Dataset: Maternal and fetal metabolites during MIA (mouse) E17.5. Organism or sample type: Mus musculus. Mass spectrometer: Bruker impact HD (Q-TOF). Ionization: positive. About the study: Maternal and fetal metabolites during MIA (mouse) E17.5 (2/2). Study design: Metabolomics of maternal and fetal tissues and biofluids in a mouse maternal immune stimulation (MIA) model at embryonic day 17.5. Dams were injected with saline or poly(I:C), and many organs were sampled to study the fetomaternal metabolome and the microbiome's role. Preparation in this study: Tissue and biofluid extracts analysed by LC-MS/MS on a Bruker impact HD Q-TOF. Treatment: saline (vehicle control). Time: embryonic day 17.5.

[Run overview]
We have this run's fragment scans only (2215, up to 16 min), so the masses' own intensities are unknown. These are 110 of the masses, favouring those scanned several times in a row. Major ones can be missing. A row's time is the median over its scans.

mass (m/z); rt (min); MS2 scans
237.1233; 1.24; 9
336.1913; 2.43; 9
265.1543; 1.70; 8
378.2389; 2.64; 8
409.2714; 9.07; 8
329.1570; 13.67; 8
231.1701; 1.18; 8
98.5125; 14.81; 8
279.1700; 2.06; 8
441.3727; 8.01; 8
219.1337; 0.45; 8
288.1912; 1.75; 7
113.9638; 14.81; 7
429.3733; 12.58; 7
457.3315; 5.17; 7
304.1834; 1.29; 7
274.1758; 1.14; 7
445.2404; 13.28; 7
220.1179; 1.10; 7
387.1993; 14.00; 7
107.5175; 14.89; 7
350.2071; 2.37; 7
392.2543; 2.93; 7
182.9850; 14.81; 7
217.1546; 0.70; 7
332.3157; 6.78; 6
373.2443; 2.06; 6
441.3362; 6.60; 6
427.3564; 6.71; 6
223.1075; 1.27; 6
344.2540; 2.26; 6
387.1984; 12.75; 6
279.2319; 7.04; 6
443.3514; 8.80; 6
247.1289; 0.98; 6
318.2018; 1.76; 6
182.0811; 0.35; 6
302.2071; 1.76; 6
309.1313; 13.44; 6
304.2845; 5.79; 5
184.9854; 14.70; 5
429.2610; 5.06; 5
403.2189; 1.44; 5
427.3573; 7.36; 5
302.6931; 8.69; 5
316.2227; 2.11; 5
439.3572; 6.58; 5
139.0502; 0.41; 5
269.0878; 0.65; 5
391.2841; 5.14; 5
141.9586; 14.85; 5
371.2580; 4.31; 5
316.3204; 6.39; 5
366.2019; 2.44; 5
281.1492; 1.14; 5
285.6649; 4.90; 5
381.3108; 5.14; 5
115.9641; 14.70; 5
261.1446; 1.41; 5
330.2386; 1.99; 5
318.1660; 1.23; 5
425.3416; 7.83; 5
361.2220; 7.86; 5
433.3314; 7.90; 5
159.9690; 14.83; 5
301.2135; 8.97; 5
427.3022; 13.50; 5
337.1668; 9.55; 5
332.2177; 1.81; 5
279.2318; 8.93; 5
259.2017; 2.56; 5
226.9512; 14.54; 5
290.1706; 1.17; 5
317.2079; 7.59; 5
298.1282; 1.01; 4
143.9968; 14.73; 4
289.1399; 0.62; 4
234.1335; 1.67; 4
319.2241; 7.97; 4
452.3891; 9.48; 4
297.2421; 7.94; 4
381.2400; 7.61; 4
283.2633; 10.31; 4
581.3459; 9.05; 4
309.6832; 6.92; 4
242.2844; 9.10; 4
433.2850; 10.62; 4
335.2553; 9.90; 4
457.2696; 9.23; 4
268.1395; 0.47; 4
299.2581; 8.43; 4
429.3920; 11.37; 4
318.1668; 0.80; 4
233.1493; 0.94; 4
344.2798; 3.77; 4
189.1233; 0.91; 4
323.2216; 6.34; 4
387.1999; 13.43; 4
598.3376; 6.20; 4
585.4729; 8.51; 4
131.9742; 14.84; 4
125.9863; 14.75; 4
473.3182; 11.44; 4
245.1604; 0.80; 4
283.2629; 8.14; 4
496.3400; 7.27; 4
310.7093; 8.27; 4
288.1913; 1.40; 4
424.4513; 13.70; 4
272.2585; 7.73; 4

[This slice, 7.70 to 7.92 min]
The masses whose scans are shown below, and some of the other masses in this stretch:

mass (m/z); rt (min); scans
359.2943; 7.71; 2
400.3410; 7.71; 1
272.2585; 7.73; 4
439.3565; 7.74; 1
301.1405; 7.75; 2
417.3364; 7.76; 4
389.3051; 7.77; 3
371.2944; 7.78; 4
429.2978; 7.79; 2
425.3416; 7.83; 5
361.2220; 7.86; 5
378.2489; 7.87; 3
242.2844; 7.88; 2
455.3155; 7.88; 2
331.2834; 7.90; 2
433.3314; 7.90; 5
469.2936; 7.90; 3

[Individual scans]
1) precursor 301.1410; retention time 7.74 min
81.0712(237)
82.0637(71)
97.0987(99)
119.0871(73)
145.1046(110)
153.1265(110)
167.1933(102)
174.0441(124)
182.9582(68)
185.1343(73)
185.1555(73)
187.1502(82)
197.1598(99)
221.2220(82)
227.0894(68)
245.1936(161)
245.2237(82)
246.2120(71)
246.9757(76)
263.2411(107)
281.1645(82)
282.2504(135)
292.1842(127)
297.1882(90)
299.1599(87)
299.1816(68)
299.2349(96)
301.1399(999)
Ion formula probably C16H22NaO4+.

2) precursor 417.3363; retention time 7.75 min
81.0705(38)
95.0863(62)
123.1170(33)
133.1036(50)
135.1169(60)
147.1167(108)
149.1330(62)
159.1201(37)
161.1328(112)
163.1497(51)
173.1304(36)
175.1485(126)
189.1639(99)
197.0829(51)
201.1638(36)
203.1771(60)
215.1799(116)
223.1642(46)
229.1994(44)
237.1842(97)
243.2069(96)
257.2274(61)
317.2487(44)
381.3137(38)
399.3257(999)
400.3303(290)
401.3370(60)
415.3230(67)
Ion formula C27H45O3+; adduct and structure open. Estimated probability 1.00. Likely class: Steroids and steroid derivatives.
Peak formulas, by exact mass:
  95.0863 C7H11+
  135.1169 C10H15+
  147.1167 C11H15+
  149.1330 C11H17+
  161.1328 C12H17+
  175.1485 C13H19+
  189.1639 C14H21+
  215.1799 C16H23+
  237.1842 C15H25O2+ (C12H20O lost)
  399.3257 C27H43O2+ (H2O lost)
Candidates, with the chance of each:
  3beta,7beta-Dihydroxy-5beta-cholestan-26-oic acid, CC(CCCC(C)C1CCC2C3C(O)CC4CC(O)CCC4(C)C3CCC12C)C(=O)O as [M+H-H2O]+: 0.15
  3beta,12alpha-Dihydroxy-5beta-cholestan-26-oic acid, CC(CCCC(C)C1CCC2C3CCC4CC(O)CCC4(C)C3CC(O)C12C)C(=O)O as [M+H-H2O]+: 0.05
  3-hydroxy-5-cholestenoic acid, CC(CCCC(C)C1CCC2C3CC=C4CC(O)CCC4(C)C3CCC12C)C(=O)O as [M+H]+: 0.04
  not listed: 0.76

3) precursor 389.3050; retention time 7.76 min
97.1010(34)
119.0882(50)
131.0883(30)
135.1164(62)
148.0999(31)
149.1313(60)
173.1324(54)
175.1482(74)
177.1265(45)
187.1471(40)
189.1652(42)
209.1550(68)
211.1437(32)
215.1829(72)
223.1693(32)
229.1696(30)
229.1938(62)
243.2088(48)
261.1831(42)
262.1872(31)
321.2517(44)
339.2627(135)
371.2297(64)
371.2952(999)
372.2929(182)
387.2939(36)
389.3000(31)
C25H41O3+; most likely C25H40O3 as [M+H]+. No structure assigned. Estimated probability 0.80. Likely class: Steroids and steroid derivatives.
Peak formulas, by exact mass:
  135.1164 C10H15+
  173.1324 C13H17+
  175.1482 C13H19+
  177.1265 C12H17O+
  187.1471 C14H19+
  371.2952 C25H39O2+ (H2O lost)
Candidates for C25H40O3 [M+H]+, with the chance of each:
  COC(=O)CCC(C)C1CCC2C3CC=C4CC(O)CCC4(C)C3CCC12C: 0.10
  COC(=O)CCC(C)C1CCC2C3CCC4C=CCCC4(C)C3CC(O)C12C: 0.04
  not listed: 0.86

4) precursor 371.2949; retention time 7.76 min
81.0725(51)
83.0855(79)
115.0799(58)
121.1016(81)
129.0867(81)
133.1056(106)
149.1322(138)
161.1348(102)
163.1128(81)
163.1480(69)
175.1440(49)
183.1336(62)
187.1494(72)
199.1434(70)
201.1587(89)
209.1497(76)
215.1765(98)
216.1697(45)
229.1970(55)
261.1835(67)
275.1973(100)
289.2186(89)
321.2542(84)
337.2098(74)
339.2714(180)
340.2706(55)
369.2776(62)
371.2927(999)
Ion formula probably C25H39O2+.

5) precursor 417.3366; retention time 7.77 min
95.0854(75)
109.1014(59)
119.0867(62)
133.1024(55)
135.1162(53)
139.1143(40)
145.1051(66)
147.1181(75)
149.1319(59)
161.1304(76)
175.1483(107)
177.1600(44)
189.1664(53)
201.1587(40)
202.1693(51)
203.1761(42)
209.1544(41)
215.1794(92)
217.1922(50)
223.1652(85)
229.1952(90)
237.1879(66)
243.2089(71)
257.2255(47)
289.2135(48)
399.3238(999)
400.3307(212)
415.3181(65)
Ion formula C27H45O3+; adduct and structure open. Estimated probability 0.97. Likely class: Steroids and steroid derivatives. A better scan would help confirm this.
Peak formulas, by exact mass:
  95.0854 C7H11+
  109.1014 C8H13+
  135.1162 C10H15+
  149.1319 C11H17+
  175.1483 C13H19+
  209.1544 C13H21O2+
  215.1794 C16H23+
  229.1952 C17H25+ (C10H20O3 lost)
  257.2255 C19H29+ (C8H16O3 lost)
  399.3238 C27H43O2+ (H2O lost)

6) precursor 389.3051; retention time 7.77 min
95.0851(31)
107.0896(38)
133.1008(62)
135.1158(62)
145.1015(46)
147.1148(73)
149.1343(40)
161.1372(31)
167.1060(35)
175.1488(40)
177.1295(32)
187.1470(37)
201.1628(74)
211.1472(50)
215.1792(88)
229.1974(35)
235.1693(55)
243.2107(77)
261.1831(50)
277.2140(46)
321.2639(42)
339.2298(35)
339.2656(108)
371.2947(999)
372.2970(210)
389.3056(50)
Ion formula C25H41O3+; adduct and structure open. Estimated probability 1.00.
Peak formulas, by exact mass:
  133.1008 C10H13+
  135.1158 C10H15+
  145.1015 C11H13+
  201.1628 C15H21+ (C10H20O3 lost)
  211.1472 C16H19+
  215.1792 C16H23+ (C9H18O3 lost)
  235.1693 C15H23O2+ (C10H18O lost)
  243.2107 C18H27+ (C7H14O3 lost)
  371.2947 C25H39O2+ (H2O lost)
  389.3056 C25H41O3+ precursor
Candidates for C25H42O4 [M+H-H2O]+, with the chance of each:
  Methyl Deoxycholate, COC(=O)CCC(C)C1CCC2C3CCC4CC(O)CCC4(C)C3CC(O)C12C: 0.23
  COC1CCC2(C)C(CCC3C2CC(O)C2(C)C(C(C)CCC(=O)O)CCC32)C1: 0.03
  not listed: 0.74

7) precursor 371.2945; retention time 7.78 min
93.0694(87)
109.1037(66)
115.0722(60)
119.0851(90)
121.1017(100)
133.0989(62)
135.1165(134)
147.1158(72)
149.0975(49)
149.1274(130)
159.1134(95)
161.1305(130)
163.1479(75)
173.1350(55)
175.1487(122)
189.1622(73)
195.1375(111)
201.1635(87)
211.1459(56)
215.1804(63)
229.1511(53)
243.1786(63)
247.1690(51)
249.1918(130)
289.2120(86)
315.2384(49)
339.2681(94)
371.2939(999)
Ion formula C25H39O2+; adduct and structure open.

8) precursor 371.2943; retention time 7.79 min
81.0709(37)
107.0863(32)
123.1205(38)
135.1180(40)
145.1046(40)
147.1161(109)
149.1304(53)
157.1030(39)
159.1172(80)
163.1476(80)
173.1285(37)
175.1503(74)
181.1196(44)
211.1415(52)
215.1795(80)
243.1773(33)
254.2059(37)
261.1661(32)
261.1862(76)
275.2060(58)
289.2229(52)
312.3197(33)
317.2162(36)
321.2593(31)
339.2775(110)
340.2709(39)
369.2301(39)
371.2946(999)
Ion formula C25H39O2+; adduct and structure open.

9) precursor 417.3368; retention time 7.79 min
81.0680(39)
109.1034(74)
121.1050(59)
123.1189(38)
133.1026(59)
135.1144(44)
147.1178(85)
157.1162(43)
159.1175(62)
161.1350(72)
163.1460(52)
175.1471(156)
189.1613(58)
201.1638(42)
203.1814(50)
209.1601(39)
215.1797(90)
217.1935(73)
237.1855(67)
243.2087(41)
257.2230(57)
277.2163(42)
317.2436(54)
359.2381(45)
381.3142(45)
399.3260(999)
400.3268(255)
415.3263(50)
Ion formula C27H45O3+; adduct and structure open. A better scan would help confirm this. Estimated probability 0.97.
Peak formulas, by exact mass:
  159.1175 C12H15+
  175.1471 C13H19+
  201.1638 C15H21+
  215.1797 C16H23+
  237.1855 C15H25O2+ (C12H20O lost)
  277.2163 C18H29O2+ (C9H16O lost)
  381.3142 C27H41O+ (2 H2O lost)
  399.3260 C27H43O2+ (H2O lost)

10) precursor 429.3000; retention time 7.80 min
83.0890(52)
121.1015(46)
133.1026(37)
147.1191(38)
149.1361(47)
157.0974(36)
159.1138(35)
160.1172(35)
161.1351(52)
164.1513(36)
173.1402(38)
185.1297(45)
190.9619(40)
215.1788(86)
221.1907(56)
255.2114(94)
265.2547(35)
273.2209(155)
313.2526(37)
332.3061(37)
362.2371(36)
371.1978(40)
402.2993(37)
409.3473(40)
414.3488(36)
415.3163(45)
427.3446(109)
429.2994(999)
Ion formula probably C27H41O4+.

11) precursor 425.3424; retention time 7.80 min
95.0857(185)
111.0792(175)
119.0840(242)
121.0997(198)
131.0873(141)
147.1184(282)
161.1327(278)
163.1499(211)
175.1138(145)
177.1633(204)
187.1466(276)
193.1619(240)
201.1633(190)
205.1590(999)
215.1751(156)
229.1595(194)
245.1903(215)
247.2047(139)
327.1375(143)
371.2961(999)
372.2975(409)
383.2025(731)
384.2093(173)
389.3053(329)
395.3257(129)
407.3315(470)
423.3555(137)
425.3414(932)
Ion formula probably C29H45O2+. A better scan would help confirm this.

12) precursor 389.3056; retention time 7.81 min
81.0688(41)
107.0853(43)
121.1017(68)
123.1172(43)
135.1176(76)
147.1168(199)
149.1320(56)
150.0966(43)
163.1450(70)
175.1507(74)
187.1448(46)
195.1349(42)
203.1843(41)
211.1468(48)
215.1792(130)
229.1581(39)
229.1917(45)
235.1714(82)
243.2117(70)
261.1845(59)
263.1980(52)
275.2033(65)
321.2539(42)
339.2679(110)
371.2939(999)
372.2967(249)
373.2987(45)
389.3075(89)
C25H41O3+; most likely C25H40O3 as [M+H]+. No structure assigned. A better scan would help confirm this. Estimated probability 0.75.
Peak formulas, by exact mass:
  107.0853 C8H11+
  121.1017 C9H13+
  123.1172 C9H15+
  135.1176 C10H15+
  147.1168 C11H15+
  149.1320 C11H17+
  215.1792 C16H23+ (C9H18O3 lost)
  261.1845 C17H25O2+ (C8H16O lost)
  339.2679 C24H35O+
  371.2939 C25H39O2+ (H2O lost)
  389.3075 C25H41O3+ precursor
Candidates for C25H40O3 [M+H]+, with the chance of each:
  COC(=O)CCC(C)C1CCC2C3CC=C4CC(O)CCC4(C)C3CCC12C: 0.09
  COC(=O)CCC(C)C1CCC2C3CCC4C=CCCC4(C)C3CC(O)C12C: 0.04
  not listed: 0.87

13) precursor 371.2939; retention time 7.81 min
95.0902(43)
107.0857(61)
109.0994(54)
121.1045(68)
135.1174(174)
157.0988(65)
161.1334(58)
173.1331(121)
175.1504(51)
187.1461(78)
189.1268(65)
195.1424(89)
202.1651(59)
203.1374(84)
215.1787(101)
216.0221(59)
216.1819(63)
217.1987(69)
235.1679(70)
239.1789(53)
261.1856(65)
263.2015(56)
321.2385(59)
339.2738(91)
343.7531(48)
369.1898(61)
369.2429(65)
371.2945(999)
Ion formula C25H39O2+; adduct and structure open.

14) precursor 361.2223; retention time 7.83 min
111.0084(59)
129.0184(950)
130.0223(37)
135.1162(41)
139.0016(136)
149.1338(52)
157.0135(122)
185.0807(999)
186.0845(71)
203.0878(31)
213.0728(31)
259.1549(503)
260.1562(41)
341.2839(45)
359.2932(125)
[M+H]+ of C18H32O7, probably Tributyl citrate, CCCCOC(=O)CC(O)(CC(=O)OCCCC)C(=O)OCCCC. Estimated probability 0.86. Likely class: Carboxylic acids and derivatives.
Peak formulas, by exact mass:
  111.0084 C5H3O3+
  129.0184 C5H5O4+
  135.1162 C10H15+
  157.0135 C6H5O5+
  185.0807 C9H13O4+ (C9H20O3 lost)
  259.1549 C13H23O5+ (C5H10O2 lost)
Candidates for C18H32O7 [M+H]+, with the chance of each:
  Tributyl citrate, CCCCOC(=O)CC(O)(CC(=O)OCCCC)C(=O)OCCCC: 0.86
  not listed: 0.14

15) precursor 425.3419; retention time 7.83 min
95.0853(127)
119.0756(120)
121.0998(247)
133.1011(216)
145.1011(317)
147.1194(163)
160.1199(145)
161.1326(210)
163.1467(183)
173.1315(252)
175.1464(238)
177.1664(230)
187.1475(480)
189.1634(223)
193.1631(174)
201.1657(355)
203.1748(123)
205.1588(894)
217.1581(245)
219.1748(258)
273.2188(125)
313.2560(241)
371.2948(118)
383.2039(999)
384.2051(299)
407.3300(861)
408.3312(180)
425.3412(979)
C29H45O2+; most likely C29H44O2 as [M+H]+. No structure assigned.

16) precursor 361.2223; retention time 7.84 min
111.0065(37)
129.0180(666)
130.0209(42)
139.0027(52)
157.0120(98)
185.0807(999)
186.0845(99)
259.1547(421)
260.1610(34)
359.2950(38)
[M+H]+ of Tributyl citrate (C18H32O7); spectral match. CCCCOC(=O)CC(O)(CC(=O)OCCCC)C(=O)OCCCC. Compound class: Organic acids and derivatives / Carboxylic acids and derivatives.
Peak formulas, by exact mass:
  129.0180 C5H5O4+
  185.0807 C9H13O4+ (C9H20O3 lost)
  259.1547 C13H23O5+ (C5H10O2 lost)

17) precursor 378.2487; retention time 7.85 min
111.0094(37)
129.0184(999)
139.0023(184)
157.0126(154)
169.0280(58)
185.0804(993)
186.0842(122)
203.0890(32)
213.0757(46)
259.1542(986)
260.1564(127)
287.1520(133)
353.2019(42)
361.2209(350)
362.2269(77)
Comes out with scan 14, and the two masses fit one molecule, C18H32O7, as [M+H]+ there and [M+NH4]+ here. [M+NH4]+ of C18H32O7, probably Tributyl citrate, CCCCOC(=O)CC(O)(CC(=O)OCCCC)C(=O)OCCCC. Estimated probability 0.71. Likely class: Carboxylic acids and derivatives.
Peak formulas, by exact mass:
  129.0184 C5H5O4+
  157.0126 C6H5O5+
  185.0804 C9H13O4+
  259.1542 C13H23O5+ (C5H13NO2 lost)
  361.2209 C18H33O7+ (NH3 lost)
Candidates for C18H32O7 [M+NH4]+, with the chance of each:
  Tributyl citrate, CCCCOC(=O)CC(O)(CC(=O)OCCCC)C(=O)OCCCC: 0.71
  dibutyl 2-(1-butylperoxyethenyl)-2-hydroxybutanedioate, C=C(OOCCCC)C(O)(CC(=O)OCCCC)C(=O)OCCCC: 0.08
  tris(2-methylpropyl) 2-hydroxypropane-1,2,3-tricarboxylate, CC(C)COC(=O)CC(O)(CC(=O)OCC(C)C)C(=O)OCC(C)C: 0.07
  CCCCOC(=O)CC(O)(CC(=O)OCC(C)C)C(=O)OCCCC: 0.04
  tributyl 1-hydroxypropane-1,2,3-tricarboxylate, CCCCOC(=O)CC(C(=O)OCCCC)C(O)C(=O)OCCCC: 0.03
  not listed: 0.07

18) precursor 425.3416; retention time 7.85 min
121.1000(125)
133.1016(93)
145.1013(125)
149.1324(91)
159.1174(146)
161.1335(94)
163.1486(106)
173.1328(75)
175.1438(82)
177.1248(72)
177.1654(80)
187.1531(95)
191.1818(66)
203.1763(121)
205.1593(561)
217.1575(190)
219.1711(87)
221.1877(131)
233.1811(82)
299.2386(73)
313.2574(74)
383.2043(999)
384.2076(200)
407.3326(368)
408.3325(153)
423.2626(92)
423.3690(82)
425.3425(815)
Ion formula probably C29H45O2+. A better scan would help confirm this.

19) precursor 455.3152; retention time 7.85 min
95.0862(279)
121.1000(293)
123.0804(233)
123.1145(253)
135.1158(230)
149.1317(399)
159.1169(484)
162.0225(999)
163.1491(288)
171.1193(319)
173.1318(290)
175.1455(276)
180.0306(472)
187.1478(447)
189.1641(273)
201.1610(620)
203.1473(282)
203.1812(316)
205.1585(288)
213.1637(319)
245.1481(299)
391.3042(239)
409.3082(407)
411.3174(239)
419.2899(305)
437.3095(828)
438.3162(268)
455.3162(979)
Ion formula probably C29H43O4+.

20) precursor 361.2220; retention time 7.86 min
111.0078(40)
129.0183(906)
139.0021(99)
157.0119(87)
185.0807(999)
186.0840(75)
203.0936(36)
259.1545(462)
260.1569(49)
Putatively Tributyl citrate (C18H32O7, [M+H]+): CCCCOC(=O)CC(O)(CC(=O)OCCCC)C(=O)OCCCC. (Organic acids and derivatives / Carboxylic acids and derivatives).
Peak formulas, by exact mass:
  111.0078 C5H3O3+
  129.0183 C5H5O4+
  185.0807 C9H13O4+ (C9H20O3 lost)
  259.1545 C13H23O5+ (C5H10O2 lost)

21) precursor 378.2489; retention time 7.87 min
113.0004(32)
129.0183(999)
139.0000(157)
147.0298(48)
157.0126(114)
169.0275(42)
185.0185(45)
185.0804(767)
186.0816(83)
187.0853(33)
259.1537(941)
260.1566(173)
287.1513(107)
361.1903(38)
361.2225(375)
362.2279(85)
Appears at about the same time as scan 14, and together they fit one molecule, C18H32O7, as [M+H]+ there and [M+NH4]+ here. [M+NH4]+ of C18H32O7, probably Tributyl citrate, CCCCOC(=O)CC(O)(CC(=O)OCCCC)C(=O)OCCCC. Estimated probability 0.70. Likely class: Carboxylic acids and derivatives.
Peak formulas, by exact mass:
  129.0183 C5H5O4+
  157.0126 C6H5O5+
  185.0804 C9H13O4+
  259.1537 C13H23O5+ (C5H13NO2 lost)
  361.2225 C18H33O7+ (NH3 lost)
Candidates for C18H32O7 [M+NH4]+, with the chance of each:
  Tributyl citrate, CCCCOC(=O)CC(O)(CC(=O)OCCCC)C(=O)OCCCC: 0.70
  dibutyl 2-(1-butylperoxyethenyl)-2-hydroxybutanedioate, C=C(OOCCCC)C(O)(CC(=O)OCCCC)C(=O)OCCCC: 0.08
  tris(2-methylpropyl) 2-hydroxypropane-1,2,3-tricarboxylate, CC(C)COC(=O)CC(O)(CC(=O)OCC(C)C)C(=O)OCC(C)C: 0.07
  CCCCOC(=O)CC(O)(CC(=O)OCC(C)C)C(=O)OCCCC: 0.04
  tributyl 1-hydroxypropane-1,2,3-tricarboxylate, CCCCOC(=O)CC(C(=O)OCCCC)C(O)C(=O)OCCCC: 0.03
  not listed: 0.08

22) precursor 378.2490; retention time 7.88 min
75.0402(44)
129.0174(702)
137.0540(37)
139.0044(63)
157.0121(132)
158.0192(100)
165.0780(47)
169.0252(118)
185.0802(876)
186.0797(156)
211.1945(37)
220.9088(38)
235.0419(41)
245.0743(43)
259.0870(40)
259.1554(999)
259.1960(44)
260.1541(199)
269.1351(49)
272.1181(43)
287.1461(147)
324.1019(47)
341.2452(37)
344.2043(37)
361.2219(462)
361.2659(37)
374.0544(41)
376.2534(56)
Appears at about the same time as scan 14, and together they fit one molecule, C18H32O7, as [M+H]+ there and [M+NH4]+ here. So this ion is probably C18H36NO7+.
Peak formulas, by exact mass:
  129.0174 C5H5O4+
  157.0121 C6H5O5+
  185.0802 C9H13O4+
  361.2219 C18H33O7+ (NH3 lost)

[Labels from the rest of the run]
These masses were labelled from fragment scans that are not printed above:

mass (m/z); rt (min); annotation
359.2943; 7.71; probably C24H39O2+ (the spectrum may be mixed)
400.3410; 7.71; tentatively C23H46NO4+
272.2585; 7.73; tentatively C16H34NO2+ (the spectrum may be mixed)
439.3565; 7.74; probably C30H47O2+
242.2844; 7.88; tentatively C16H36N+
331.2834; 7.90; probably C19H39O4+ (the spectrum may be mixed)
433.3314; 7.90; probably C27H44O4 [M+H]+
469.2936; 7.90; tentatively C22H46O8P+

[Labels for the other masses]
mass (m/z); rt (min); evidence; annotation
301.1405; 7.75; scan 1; tentatively C16H22NaO4+
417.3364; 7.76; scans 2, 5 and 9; C27H45O3+
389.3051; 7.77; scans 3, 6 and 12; probably C25H40O3 [M+H]+
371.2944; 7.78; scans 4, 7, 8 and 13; tentatively C25H39O2+
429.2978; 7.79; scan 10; tentatively C27H41O4+
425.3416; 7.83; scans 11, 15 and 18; probably C29H44O2 [M+H]+
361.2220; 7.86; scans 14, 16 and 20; likely Tributyl citrate, C18H32O7 [M+H]+, usually a lab contaminant
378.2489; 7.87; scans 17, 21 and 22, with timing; probably [M+NH4]+ of the molecule that gives 361.2220 (likely Tributyl citrate), usually a lab contaminant
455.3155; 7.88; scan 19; tentatively C29H43O4+

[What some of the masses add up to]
- At 7.86 min, 2 masses probably come from one molecule, likely Tributyl citrate (C18H32O7), usually a lab contaminant: 361.2220 [M+H]+ and 378.2489 [M+NH4]+.